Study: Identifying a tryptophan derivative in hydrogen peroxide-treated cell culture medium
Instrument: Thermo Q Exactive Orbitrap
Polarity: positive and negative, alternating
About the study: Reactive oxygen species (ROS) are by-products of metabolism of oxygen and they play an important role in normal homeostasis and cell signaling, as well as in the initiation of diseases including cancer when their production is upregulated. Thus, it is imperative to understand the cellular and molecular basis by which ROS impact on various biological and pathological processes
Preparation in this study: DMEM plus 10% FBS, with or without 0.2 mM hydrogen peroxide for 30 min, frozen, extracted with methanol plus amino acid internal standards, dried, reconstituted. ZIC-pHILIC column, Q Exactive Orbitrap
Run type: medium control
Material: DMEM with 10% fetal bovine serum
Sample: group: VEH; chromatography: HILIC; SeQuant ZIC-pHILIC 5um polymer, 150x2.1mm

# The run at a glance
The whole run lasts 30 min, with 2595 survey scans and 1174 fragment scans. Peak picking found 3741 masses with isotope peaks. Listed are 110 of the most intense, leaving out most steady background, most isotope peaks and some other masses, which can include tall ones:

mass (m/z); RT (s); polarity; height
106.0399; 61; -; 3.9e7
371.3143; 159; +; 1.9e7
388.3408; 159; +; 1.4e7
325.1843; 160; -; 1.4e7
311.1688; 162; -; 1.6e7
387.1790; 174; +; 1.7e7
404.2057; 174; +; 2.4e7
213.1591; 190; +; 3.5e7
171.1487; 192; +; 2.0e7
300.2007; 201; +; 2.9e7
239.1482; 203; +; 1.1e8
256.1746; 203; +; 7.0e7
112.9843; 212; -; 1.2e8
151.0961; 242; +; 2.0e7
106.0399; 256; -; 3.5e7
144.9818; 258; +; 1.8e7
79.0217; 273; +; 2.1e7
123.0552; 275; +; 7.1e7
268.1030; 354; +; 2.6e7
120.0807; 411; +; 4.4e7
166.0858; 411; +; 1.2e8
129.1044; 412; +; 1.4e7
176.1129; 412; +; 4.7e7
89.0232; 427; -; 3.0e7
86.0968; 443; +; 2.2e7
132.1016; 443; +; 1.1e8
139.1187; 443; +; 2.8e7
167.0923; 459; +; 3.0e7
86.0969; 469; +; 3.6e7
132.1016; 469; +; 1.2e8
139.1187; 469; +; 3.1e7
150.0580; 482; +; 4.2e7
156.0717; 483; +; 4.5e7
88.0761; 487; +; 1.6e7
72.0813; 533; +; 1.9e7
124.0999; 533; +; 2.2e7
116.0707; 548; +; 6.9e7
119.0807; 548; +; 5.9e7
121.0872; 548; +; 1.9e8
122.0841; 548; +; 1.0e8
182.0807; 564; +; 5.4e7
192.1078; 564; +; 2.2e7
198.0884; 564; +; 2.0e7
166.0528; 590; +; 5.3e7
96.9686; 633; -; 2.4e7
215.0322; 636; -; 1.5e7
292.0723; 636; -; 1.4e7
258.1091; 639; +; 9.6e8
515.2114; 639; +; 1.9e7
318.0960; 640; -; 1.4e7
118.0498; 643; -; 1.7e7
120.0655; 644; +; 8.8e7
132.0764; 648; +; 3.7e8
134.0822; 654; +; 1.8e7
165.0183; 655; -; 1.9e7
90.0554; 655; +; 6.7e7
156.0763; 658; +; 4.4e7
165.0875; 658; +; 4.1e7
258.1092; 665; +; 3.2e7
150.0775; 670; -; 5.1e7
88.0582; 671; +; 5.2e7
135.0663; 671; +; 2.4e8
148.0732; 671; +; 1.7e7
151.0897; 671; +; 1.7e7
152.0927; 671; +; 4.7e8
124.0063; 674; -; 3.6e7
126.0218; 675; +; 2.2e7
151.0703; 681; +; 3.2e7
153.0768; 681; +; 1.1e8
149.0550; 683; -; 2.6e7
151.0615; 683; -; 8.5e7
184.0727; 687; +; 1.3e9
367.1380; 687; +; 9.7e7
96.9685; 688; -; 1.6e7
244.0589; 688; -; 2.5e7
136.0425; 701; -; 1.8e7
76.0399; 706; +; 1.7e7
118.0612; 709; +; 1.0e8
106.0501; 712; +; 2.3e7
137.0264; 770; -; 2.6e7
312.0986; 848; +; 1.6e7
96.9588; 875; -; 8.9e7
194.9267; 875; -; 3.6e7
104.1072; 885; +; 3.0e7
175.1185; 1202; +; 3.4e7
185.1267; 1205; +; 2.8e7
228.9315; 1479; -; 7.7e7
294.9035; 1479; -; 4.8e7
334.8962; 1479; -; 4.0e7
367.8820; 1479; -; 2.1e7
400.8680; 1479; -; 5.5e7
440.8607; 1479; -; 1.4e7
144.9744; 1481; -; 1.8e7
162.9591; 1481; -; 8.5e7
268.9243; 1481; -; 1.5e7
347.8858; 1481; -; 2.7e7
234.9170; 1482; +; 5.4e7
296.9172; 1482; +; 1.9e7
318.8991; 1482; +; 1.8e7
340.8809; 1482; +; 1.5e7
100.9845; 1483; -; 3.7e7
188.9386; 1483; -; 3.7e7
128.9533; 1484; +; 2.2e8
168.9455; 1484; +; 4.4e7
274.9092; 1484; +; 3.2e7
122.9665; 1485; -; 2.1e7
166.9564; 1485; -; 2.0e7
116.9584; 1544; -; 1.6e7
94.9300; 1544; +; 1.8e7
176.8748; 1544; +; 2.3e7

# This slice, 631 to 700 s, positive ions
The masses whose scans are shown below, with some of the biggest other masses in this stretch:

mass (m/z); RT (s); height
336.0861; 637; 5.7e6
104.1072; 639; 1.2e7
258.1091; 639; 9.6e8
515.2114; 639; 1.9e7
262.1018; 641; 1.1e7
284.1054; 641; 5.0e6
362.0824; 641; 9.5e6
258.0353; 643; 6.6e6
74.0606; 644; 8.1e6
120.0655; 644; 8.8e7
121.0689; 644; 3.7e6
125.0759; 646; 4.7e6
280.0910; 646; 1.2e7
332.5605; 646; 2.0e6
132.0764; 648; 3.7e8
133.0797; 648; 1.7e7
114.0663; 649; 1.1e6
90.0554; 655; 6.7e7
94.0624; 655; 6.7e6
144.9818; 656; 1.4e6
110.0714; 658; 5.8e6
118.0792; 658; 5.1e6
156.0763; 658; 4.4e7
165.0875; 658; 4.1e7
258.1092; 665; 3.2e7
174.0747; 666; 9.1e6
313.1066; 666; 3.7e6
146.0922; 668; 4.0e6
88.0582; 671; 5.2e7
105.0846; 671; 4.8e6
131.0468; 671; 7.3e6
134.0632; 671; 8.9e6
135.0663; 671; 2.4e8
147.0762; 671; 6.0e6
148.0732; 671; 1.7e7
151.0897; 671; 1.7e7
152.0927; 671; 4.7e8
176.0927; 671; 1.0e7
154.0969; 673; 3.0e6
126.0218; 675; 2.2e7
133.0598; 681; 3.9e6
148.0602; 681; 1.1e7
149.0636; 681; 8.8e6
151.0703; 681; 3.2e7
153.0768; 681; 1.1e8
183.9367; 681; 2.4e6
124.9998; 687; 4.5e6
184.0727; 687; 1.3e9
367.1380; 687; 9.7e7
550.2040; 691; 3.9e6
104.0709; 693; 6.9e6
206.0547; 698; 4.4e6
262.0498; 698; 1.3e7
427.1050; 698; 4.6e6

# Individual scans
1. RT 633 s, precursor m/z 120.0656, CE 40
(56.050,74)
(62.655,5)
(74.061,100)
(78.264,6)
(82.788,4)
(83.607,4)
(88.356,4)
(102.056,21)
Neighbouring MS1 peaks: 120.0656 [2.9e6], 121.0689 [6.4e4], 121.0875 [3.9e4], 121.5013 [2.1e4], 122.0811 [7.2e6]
Likely formula C4H9NO3 ([M+H]+, ion C4H10NO3+). (p = 1.00).
Structure candidates for C4H9NO3 [M+H]+, most likely first: threonine, CC(O)C(N)C(=O)O, p=0.16 | other, p=0.84
Annotated peaks: 102.056 = C4H8NO2+ | 74.061 = C3H8NO+ | 56.050 = C3H6N+

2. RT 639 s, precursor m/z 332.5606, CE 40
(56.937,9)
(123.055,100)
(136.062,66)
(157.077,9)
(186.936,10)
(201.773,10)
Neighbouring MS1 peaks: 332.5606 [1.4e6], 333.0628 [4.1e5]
Likely multiply charged ion. Another ion of the same compound would help confirm this. (p = 0.90)

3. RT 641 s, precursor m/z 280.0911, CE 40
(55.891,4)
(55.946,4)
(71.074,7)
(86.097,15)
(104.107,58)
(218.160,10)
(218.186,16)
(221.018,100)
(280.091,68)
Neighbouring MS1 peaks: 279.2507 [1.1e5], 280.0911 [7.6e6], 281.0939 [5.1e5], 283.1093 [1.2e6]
Neutral losses: C3H9N to 221.018.

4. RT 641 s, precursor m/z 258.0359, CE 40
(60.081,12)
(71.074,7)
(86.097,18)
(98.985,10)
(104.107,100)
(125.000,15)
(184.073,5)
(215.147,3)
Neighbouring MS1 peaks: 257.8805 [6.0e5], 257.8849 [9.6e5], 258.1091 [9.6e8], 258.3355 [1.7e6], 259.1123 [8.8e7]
Unknown. The spectrum may be mixed.

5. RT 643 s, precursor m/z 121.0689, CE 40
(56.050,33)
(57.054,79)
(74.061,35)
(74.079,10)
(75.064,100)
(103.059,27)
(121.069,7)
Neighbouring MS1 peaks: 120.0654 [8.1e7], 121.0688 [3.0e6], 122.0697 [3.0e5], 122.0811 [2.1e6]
Best ion formula, uncertain: C4H10NO3+. The selected precursor is its M+1 isotope peak.

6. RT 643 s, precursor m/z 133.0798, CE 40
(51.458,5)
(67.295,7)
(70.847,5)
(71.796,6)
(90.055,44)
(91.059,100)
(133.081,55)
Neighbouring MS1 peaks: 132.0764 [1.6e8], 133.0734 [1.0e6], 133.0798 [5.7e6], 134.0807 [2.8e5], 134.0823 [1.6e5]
The ion is C4H10N3O2+. The selected precursor is its M+1 isotope peak.

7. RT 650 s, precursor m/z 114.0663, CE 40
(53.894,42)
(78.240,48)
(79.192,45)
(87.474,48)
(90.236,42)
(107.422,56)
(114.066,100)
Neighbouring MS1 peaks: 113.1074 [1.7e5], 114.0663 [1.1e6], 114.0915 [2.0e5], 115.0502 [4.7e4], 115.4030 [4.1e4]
Best ion formula, uncertain: C4H8N3O+. Another ion of the same compound would help confirm this. Much of the strong signal is not assigned to this ion.

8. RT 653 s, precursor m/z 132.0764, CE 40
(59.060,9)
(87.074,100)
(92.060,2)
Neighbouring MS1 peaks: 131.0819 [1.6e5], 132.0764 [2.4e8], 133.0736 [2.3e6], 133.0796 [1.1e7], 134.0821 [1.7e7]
The ion is C4H10N3O2+. This scan alone may not settle the call. Much of the strong signal is not assigned to this ion.

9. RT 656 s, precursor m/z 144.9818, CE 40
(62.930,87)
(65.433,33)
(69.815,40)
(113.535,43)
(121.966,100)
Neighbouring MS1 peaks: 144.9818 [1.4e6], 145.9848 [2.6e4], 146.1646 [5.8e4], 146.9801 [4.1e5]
Likely inorganic or metal-containing ion. (p = 0.80)

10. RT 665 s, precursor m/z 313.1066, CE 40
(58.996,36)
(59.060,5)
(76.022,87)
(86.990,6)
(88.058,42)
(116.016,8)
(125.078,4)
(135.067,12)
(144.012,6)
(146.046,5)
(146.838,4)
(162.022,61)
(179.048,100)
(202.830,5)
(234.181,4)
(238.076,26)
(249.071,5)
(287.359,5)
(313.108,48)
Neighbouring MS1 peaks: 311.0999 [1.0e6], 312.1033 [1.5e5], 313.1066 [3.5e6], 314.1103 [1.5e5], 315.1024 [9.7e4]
Neutral losses: C2H5NO2 to 238.076.

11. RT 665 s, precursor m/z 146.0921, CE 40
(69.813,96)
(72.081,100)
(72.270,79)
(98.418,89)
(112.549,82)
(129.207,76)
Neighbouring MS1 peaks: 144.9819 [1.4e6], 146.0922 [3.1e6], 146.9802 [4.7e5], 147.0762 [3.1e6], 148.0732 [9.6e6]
The ion is C5H12N3O2+. This scan alone may not settle the call. Much of the strong signal is not assigned to this ion.

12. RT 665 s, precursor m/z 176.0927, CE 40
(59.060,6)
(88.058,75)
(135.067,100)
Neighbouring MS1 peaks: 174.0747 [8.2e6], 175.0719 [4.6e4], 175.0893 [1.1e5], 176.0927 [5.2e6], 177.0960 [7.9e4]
Best ion formula, uncertain: C8H10N5+. (p = 0.74).
Annotated peaks: 135.067 = C6H7N4+ | 59.060 = C2H7N2+

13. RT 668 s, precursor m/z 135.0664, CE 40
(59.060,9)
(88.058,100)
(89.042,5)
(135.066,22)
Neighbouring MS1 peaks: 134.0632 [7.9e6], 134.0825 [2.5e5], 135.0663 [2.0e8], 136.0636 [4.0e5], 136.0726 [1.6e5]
Best ion formula, uncertain: C6H7N4+. May be an in-source fragment. Much of the strong signal is not assigned to this ion.

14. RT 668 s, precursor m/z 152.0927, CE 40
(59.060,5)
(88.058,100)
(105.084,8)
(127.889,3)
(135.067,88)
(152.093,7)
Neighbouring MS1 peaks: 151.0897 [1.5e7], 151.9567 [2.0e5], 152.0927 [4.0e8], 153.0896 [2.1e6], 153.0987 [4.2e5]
Best ion formula, uncertain: C6H10N5+. Much of the strong signal is not assigned to this ion.

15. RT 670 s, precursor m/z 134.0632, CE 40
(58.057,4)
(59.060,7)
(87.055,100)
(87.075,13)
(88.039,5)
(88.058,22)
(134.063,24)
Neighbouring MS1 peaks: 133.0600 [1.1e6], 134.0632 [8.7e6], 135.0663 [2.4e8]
No annotation.

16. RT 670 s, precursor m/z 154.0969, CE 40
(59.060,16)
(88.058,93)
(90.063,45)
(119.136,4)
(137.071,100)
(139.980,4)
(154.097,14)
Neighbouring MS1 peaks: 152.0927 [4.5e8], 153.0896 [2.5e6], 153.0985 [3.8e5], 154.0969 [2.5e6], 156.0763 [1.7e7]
Neutral losses: NH3 to 137.071.

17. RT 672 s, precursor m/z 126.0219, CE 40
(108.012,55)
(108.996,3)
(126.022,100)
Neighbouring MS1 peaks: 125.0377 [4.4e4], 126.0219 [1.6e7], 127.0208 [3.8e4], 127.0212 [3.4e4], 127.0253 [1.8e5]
[M+H]+ of C2H7NO3S; best candidate, uncertain: Taurine, NCCS(=O)(=O)O. (p = 0.68).
Structure candidates for C2H7NO3S [M+H]+, most likely first: Taurine, NCCS(=O)(=O)O, p=0.68 | other, p=0.32
Annotated peaks: 126.022 = precursor | 108.996 = C2H5O3S+ | 108.012 = C2H6NO2S+

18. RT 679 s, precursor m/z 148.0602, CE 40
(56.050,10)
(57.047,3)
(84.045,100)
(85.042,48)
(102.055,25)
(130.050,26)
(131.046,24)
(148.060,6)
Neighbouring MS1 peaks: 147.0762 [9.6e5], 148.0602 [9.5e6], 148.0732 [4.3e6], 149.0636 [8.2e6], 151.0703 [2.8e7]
Neutral losses: H2O to 130.050, CH2O2 to 102.055, CH2O2 + H2O to 84.045.

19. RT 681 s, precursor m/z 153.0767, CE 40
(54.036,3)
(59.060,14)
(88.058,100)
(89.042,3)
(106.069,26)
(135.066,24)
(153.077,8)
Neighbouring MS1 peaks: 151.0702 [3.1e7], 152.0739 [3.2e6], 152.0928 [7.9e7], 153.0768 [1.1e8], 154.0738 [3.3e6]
Neutral losses: H2O to 135.066.

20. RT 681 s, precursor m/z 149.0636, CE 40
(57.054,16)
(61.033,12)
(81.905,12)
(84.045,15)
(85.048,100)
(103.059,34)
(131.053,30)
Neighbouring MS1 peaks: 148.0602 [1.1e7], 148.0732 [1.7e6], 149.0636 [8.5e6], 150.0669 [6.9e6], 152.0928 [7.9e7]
The ion is C5H10NO4+. The selected precursor is its M+1 isotope peak.

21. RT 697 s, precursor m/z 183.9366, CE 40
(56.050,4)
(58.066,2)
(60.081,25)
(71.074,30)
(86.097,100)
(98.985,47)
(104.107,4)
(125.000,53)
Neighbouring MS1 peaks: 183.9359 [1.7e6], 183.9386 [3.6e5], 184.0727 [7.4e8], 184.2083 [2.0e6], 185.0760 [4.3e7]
Unknown. The spectrum may be mixed.

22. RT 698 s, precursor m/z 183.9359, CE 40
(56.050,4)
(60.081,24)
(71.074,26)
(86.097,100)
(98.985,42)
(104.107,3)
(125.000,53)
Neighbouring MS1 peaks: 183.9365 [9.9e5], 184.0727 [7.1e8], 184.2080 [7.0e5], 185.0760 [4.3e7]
Unknown. The spectrum may be mixed.

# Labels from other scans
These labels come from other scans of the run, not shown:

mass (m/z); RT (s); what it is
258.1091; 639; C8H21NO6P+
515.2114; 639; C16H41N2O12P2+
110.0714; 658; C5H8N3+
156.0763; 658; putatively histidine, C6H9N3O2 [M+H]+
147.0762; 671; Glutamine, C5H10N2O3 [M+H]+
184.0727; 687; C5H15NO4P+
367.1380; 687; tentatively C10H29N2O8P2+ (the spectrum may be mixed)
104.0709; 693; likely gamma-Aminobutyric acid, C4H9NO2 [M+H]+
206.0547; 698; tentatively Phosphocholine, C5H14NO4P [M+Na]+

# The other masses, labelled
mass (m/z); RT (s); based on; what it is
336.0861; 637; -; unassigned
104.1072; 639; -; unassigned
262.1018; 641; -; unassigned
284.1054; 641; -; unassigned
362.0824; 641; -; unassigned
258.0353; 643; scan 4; unassigned
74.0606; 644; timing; probably an in-source fragment of the molecule that gives 120.0655 (C4H9NO3)
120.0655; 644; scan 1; probably C4H9NO3 [M+H]+
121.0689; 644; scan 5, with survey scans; probably an isotope peak of 120.0655
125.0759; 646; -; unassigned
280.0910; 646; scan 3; unassigned
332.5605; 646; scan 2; probably a multiply charged ion
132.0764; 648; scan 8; probably C4H10N3O2+ (the spectrum may be mixed)
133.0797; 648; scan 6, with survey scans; probably an isotope peak of 132.0764
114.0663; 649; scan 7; tentatively C4H8N3O+ (the spectrum may be mixed)
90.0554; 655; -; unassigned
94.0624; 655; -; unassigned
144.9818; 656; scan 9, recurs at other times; probably an inorganic or metal-containing ion (perhaps background, or a peak's tail)
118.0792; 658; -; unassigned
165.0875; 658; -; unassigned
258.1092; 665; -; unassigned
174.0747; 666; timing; probably [M+Na]+ of the molecule that gives 152.0927 (tentatively C6H9N5)
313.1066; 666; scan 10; unassigned
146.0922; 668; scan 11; probably C5H12N3O2+ (the spectrum may be mixed)
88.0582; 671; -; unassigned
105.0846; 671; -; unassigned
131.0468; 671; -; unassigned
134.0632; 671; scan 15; unassigned
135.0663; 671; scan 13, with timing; probably [M+H-NH3]+ of the molecule that gives 152.0927 (tentatively C6H9N5)
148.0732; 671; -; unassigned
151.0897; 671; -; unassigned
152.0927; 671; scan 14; tentatively C6H10N5+ (the spectrum may be mixed), which with 174.0747 and 135.0663 fits [M+H]+ of C6H9N5
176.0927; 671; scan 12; tentatively C8H10N5+
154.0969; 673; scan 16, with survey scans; probably an isotope peak of 152.0927
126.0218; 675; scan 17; tentatively Taurine, C2H7NO3S [M+H]+
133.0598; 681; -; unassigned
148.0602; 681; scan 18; unassigned
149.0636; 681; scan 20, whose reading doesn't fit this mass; unassigned
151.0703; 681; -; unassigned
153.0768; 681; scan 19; unassigned
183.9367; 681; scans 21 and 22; unassigned
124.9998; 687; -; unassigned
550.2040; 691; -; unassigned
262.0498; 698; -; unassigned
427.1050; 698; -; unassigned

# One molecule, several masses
- At 644 s, 2 masses probably come from one molecule, C4H9NO3: 120.0655 [M+H]+ and 74.0606 fragment.
- At 671 s, 3 masses probably come from one molecule, C6H9N5: 152.0927 [M+H]+, 174.0747 [M+Na]+ and 135.0663 [M+H-NH3]+.